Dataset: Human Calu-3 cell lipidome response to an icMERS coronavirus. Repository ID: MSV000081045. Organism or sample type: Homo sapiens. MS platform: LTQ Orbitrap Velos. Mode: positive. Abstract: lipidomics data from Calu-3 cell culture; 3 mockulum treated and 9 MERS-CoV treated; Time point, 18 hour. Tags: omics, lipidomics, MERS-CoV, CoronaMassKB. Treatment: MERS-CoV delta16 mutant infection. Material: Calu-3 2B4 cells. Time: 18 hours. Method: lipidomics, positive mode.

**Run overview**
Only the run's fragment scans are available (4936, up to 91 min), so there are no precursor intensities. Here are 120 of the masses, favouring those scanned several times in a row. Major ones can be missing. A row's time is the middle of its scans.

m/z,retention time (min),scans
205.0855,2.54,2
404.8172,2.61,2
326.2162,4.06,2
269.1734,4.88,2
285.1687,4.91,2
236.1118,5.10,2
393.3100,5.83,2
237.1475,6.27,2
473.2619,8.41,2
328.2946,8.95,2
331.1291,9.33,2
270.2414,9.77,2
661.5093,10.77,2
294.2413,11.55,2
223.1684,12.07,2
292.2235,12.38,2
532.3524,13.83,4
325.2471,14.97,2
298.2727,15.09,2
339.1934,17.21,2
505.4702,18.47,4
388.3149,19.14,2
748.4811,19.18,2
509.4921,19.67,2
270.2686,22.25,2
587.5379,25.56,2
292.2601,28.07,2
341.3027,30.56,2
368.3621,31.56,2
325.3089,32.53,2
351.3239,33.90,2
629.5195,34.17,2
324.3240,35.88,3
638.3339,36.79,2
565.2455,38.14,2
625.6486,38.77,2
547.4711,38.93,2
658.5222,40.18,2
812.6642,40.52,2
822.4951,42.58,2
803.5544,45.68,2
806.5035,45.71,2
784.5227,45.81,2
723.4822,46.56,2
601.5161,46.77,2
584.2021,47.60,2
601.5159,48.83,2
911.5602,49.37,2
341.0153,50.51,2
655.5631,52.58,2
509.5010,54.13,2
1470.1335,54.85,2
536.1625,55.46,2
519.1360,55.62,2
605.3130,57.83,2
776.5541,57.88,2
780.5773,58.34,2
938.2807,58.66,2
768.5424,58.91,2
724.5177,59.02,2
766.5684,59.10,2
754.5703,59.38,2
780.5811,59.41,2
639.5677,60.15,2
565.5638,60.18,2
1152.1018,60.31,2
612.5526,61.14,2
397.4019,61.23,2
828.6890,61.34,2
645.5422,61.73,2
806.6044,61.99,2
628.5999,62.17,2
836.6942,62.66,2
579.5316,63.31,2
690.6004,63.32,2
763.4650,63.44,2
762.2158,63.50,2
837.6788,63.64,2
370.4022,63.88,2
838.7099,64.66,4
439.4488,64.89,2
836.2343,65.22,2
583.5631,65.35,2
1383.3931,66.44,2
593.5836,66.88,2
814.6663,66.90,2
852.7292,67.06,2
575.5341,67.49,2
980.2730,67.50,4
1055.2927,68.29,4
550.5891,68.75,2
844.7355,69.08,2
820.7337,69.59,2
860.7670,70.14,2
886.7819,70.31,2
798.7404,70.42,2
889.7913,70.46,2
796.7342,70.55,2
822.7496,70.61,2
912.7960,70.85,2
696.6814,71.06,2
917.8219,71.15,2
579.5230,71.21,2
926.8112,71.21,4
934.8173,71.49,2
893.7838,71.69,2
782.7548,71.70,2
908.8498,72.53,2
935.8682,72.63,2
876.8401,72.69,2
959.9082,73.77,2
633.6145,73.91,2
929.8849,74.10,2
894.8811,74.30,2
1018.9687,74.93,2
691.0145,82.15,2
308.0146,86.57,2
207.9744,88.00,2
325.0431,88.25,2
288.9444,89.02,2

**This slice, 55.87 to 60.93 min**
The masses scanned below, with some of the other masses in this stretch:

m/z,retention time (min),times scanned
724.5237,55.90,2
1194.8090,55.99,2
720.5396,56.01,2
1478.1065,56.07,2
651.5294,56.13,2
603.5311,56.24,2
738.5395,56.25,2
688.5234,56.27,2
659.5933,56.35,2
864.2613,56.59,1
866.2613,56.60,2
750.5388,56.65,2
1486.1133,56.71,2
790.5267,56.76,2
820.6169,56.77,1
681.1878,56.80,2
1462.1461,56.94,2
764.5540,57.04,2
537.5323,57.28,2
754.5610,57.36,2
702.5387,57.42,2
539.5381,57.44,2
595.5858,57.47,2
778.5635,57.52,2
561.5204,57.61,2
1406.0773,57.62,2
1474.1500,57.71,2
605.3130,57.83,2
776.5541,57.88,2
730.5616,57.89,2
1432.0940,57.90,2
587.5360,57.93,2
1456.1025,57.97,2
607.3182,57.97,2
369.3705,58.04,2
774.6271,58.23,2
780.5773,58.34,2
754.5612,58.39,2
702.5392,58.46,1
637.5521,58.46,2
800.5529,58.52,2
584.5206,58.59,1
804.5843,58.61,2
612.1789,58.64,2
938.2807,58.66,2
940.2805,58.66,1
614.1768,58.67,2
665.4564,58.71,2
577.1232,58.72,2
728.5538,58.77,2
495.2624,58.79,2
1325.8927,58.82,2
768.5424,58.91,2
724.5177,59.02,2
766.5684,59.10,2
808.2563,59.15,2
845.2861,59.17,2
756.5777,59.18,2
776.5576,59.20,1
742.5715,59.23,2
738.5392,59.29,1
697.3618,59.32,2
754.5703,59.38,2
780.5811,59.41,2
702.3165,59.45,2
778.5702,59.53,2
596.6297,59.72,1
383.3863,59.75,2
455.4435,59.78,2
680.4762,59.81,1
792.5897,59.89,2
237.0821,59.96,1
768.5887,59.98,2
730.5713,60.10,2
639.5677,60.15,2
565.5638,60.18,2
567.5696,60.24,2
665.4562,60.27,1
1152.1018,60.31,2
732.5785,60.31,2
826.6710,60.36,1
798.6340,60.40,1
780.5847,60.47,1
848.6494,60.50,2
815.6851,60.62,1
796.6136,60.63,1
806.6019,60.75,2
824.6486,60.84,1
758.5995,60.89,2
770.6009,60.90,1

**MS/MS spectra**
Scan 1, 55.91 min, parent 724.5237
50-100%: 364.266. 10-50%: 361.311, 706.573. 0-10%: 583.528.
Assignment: Best ion formula, uncertain: C41H75NO7P+. This scan alone may not settle the call.

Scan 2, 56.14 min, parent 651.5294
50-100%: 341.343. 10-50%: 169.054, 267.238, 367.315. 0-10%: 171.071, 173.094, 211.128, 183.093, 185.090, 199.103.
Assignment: The ion is C43H71O4+. This scan alone may not settle the call.

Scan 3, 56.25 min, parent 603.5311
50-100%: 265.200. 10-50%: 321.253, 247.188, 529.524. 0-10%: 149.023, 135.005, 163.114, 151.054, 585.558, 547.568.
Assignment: Best ion formula, uncertain: C39H71O4+. Some main peaks are unassigned, so the spectrum may be mixed.

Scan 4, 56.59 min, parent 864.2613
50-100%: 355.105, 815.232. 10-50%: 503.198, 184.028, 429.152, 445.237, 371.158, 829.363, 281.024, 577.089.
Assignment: Likely siloxane background ion. This scan alone may not settle the call. Confidence 0.93.

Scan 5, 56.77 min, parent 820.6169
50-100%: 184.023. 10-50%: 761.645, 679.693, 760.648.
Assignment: Best ion formula, uncertain: C48H87NO7P+. This scan alone may not settle the call.

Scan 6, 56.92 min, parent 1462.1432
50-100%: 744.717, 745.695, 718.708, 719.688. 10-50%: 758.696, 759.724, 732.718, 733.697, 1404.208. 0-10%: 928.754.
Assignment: Best ion formula, uncertain: C80H164N2NaO14P2+. Another ion of the same compound would help confirm this. Some main peaks are unassigned, so the spectrum may be mixed.

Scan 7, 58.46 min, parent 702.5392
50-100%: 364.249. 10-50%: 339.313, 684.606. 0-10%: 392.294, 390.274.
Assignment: C39H77NO7P+; most likely C39H76NO7P as [M+H]+. No structure assigned. Confidence 0.78. Class: Glycerophospholipids. This scan alone may not settle the call.
Assigned peaks:
- 364.249 C21H34NO4+

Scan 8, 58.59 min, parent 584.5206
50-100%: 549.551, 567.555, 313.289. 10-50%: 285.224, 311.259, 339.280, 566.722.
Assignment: Best ion formula, uncertain: C35H70NO5+. Some main peaks are unassigned, so the spectrum may be mixed.

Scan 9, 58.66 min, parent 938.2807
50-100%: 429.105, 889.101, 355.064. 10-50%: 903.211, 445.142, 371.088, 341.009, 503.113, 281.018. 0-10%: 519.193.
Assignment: Likely siloxane background ion. This scan alone may not settle the call. Confidence 0.93.

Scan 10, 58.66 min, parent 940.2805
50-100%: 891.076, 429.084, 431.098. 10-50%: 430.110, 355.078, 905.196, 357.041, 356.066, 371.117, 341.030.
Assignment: Likely siloxane background ion. This scan alone may not settle the call. Confidence 0.93.

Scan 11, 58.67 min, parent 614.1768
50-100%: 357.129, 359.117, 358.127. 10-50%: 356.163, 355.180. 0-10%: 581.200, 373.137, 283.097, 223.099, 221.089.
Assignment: Formula candidates: C29H32N3O10S+ 0.10. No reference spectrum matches.

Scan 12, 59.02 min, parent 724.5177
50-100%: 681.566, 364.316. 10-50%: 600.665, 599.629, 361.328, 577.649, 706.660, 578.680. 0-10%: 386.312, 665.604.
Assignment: Best ion formula, uncertain: C39H76NNaO7P+. Another ion of the same compound would help confirm this. Some main peaks are unassigned, so the spectrum may be mixed.

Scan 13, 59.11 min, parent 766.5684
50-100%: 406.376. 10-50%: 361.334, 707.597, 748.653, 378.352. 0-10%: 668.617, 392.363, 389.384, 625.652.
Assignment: Best ion formula, uncertain: C44H81NO7P+. This scan alone may not settle the call.

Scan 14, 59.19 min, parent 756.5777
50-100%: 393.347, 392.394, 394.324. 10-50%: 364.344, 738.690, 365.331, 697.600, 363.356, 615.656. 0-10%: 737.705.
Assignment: Best ion formula, uncertain: C43H81NO7P+. What was isolated is the M+2 isotope of that ion.

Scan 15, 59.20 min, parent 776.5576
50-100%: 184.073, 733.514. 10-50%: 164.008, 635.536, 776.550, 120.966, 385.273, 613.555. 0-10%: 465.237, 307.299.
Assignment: Best ion formula, uncertain: C45H79NO7P+. This scan alone may not settle the call. Confidence 0.62.
Assigned peaks:
- 776.550 C45H79NO7P+ (precursor)
- 733.514 C43H74O7P+ loss of C2H5N
- 613.555 C41H73O3+ loss of C4H6NO4P
- 385.273 C25H37O3+
- 307.299 C21H39O+
- 184.073 C5H15NO4P+

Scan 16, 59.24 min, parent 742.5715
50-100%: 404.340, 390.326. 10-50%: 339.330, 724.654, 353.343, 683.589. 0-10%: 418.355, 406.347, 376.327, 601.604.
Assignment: Tentatively the lipid PC 34:1 (C42H82NO8P, [M+H-H2O]+). This scan alone may not settle the call. Confidence 0.66.
Assigned peaks:
- 406.347 C29H44N+

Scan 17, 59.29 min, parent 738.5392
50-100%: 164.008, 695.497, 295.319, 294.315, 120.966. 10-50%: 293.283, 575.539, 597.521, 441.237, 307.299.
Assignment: Losses from the precursor: C2H8NO4P to 597.521. No formula scored well. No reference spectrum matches.

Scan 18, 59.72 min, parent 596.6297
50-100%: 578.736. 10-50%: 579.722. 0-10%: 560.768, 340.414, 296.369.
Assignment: Likely inorganic or metal-containing ion. Confidence 0.65.

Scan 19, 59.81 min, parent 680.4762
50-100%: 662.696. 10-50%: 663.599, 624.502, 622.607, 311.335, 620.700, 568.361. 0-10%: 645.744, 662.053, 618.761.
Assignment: Best ion formula, uncertain: C42H67NO4P+. Another ion of the same compound would help confirm this.

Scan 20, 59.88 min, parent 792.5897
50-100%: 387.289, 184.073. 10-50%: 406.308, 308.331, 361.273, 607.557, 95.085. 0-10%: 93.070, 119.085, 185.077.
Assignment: Best ion formula, uncertain: C46H83NO7P+. Confidence 0.80. Class: Glycerophospholipids.
Assigned peaks:
- 406.308 C21H45NO4P+
- 387.289 C25H39O3+
- 361.273 C23H37O3+
- 308.331 C21H42N+
- 184.073 C5H15NO4P+
- 119.085 C9H11+
- 95.085 C7H11+
- 93.070 C7H9+

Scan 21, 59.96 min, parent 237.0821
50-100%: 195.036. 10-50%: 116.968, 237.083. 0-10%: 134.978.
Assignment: Likely inorganic or metal-containing ion. Confidence 0.93.

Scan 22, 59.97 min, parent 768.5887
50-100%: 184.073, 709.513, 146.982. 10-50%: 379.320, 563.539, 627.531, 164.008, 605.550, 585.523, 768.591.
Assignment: Tentatively the lipid PC 36:2 (C44H84NO8P, [M+H-H2O]+). This scan alone may not settle the call. Confidence 0.62.
Assigned peaks:
- 768.591 C44H83NO7P+ (precursor)
- 709.513 C41H74O7P+ loss of C3H9N
- 605.550 C39H73O4+ loss of C5H10NO3P
- 585.523 C39H69O3+ loss of C5H14NO4P
- 563.539 C37H71O3+
- 379.320 C24H43O3+
- 184.073 C5H15NO4P+

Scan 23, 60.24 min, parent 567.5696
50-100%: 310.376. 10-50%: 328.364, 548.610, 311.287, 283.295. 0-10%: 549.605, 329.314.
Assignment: Best ion formula, uncertain: C36H73N2O2+. What was isolated is the M+2 isotope of that ion.

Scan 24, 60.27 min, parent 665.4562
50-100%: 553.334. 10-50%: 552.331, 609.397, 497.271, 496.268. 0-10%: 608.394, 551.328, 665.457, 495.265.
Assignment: Losses from the precursor: C4H8 to 609.397. Formula candidates: C38H65O9+ 0.15. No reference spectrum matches.

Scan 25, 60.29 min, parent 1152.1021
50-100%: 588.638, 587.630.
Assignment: The ion is C72H144N4NaO4+. Another ion of the same compound would help confirm this. Some main peaks are unassigned, so the spectrum may be mixed.

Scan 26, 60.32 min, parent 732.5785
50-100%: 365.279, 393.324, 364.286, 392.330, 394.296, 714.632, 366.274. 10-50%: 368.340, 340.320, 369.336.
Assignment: Best ion formula, uncertain: C41H81NO7P+. What was isolated is the M+2 isotope of that ion.

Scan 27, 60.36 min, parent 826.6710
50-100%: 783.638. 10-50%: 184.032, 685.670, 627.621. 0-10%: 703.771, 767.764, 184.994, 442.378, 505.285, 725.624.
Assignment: Best ion formula, uncertain: C48H92NO9+. This scan alone may not settle the call.

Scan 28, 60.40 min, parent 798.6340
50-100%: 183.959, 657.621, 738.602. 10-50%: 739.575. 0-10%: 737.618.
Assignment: Best ion formula, uncertain: C46H89NO7P+. This scan alone may not settle the call. Some main peaks are unassigned, so the spectrum may be mixed.

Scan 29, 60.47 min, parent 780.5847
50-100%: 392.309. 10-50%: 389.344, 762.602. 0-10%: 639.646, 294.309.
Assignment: Best ion formula, uncertain: C45H83NO7P+. Confidence 0.73. Class: Glycerophospholipids. This scan alone may not settle the call.

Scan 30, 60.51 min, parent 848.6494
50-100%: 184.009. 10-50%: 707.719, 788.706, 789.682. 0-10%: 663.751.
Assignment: Best ion formula, uncertain: C50H91NO7P+. This scan alone may not settle the call.

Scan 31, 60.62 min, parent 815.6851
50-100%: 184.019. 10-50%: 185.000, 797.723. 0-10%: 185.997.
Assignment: Best ion formula, uncertain: C47H94N2O6P+. What was isolated is the M+2 isotope of that ion.

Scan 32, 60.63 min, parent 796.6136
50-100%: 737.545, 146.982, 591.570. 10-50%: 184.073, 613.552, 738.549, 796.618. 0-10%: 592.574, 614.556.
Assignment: Best ion formula, uncertain: C44H88NNaO7P+. Confidence 0.80. Class: Glycerophospholipids.
Assigned peaks:
- 796.618 C44H88NNaO7P+ (precursor)
- 737.545 C41H79NaO7P+ loss of C3H9N
- 146.982 C2H5NaO4P+

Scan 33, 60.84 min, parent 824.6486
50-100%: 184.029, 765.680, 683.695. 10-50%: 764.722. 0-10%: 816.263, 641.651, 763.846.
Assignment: Best ion formula, uncertain: C48H91NO7P+. This scan alone may not settle the call. Confidence 0.69.
Assigned peaks:
- 683.695 C47H89NO+•
- 184.029 C8H9O3P+•

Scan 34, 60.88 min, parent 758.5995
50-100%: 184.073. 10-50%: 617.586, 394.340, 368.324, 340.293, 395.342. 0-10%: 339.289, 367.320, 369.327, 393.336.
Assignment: Best ion formula, uncertain: C43H85NO7P+. Confidence 0.81. Class: Glycerophospholipids.
Assigned peaks:
- 617.586 C41H77O3+ loss of C2H8NO4P
- 393.336 C25H45O3+
- 367.320 C23H43O3+
- 339.289 C21H39O3+
- 184.073 C5H15NO4P+

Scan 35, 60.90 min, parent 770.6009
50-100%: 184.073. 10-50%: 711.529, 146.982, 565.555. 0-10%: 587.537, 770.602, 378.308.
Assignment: Best ion formula, uncertain: C42H86NNaO7P+. Confidence 0.81. Class: Glycerophospholipids.
Assigned peaks:
- 770.602 C42H86NNaO7P+ (precursor)
- 711.529 C39H77NaO7P+ loss of C3H9N
- 565.555 C37H73O3+
- 146.982 C2H5NaO4P+

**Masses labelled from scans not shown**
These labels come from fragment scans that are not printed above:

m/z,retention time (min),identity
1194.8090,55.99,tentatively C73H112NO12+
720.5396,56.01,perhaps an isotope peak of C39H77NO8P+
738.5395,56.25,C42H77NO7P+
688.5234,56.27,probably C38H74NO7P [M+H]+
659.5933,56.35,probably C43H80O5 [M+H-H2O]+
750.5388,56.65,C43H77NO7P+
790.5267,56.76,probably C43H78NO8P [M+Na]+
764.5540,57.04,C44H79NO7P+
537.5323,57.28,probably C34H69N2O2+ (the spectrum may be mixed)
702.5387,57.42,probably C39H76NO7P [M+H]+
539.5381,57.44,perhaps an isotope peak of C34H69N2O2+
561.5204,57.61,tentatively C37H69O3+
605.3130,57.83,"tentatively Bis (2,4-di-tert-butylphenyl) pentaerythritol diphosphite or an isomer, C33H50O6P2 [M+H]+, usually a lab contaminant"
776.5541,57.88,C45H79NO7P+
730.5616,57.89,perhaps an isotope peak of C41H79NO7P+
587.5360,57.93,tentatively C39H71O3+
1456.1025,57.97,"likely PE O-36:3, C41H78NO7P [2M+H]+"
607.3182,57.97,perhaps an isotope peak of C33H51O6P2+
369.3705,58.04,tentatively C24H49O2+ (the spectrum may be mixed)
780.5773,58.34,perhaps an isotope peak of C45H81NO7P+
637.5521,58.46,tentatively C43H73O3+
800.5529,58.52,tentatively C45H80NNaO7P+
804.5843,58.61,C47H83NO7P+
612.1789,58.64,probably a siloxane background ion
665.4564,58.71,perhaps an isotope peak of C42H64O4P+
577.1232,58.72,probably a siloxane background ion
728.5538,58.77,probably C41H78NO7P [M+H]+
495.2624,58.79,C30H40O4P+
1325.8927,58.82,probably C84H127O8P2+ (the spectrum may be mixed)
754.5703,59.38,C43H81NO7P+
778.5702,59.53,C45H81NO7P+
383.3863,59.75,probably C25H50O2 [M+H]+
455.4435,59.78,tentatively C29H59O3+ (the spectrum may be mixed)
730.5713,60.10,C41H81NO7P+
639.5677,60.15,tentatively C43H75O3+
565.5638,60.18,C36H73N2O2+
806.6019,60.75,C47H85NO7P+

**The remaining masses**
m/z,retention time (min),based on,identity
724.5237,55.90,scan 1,tentatively C41H75NO7P+
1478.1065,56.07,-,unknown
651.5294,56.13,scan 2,probably C43H71O4+
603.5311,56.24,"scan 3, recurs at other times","tentatively C39H71O4+ (the spectrum may be mixed) (perhaps background, or a peak's tail)"
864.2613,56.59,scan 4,probably a siloxane background ion
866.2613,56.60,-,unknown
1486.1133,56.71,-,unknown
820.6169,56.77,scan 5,tentatively C48H87NO7P+
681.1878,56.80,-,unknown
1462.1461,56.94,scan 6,tentatively C80H164N2NaO14P2+ (the spectrum may be mixed)
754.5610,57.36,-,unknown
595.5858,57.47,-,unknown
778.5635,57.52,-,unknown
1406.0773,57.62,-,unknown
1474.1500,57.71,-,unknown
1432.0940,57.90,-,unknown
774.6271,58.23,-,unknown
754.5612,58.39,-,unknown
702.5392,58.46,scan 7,probably C39H76NO7P [M+H]+
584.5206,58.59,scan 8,tentatively C35H70NO5+ (the spectrum may be mixed)
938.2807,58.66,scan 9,probably a siloxane background ion
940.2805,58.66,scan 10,probably a siloxane background ion
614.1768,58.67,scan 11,unknown
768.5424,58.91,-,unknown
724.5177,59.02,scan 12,tentatively C39H76NNaO7P+ (the spectrum may be mixed)
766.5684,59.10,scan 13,tentatively C44H81NO7P+
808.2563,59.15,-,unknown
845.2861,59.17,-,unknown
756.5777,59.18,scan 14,perhaps an isotope peak of C43H81NO7P+
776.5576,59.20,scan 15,tentatively C45H79NO7P+
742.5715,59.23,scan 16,"tentatively PC 34:1, C42H82NO8P [M+H-H2O]+"
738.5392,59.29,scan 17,unknown
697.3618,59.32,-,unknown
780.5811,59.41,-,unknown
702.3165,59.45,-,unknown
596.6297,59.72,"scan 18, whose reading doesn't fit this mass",unknown
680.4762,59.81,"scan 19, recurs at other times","tentatively C42H67NO4P+ (perhaps background, or a peak's tail)"
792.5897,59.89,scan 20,tentatively C46H83NO7P+
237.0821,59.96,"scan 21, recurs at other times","probably an inorganic or metal-containing ion (perhaps background, or a peak's tail)"
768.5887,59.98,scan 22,"tentatively PC 36:2, C44H84NO8P [M+H-H2O]+"
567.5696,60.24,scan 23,perhaps an isotope peak of C36H73N2O2+
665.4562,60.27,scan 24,unknown
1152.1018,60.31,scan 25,probably C72H144N4NaO4+ (the spectrum may be mixed)
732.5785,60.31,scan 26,perhaps an isotope peak of C41H81NO7P+
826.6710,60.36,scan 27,tentatively C48H92NO9+
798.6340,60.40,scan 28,tentatively C46H89NO7P+ (the spectrum may be mixed)
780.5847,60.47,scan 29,tentatively C45H83NO7P+
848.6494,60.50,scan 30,tentatively C50H91NO7P+
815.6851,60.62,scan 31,perhaps an isotope peak of C47H94N2O6P+
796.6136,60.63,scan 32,tentatively C44H88NNaO7P+
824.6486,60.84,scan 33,tentatively C48H91NO7P+
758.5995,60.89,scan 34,tentatively C43H85NO7P+
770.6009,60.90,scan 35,tentatively C42H86NNaO7P+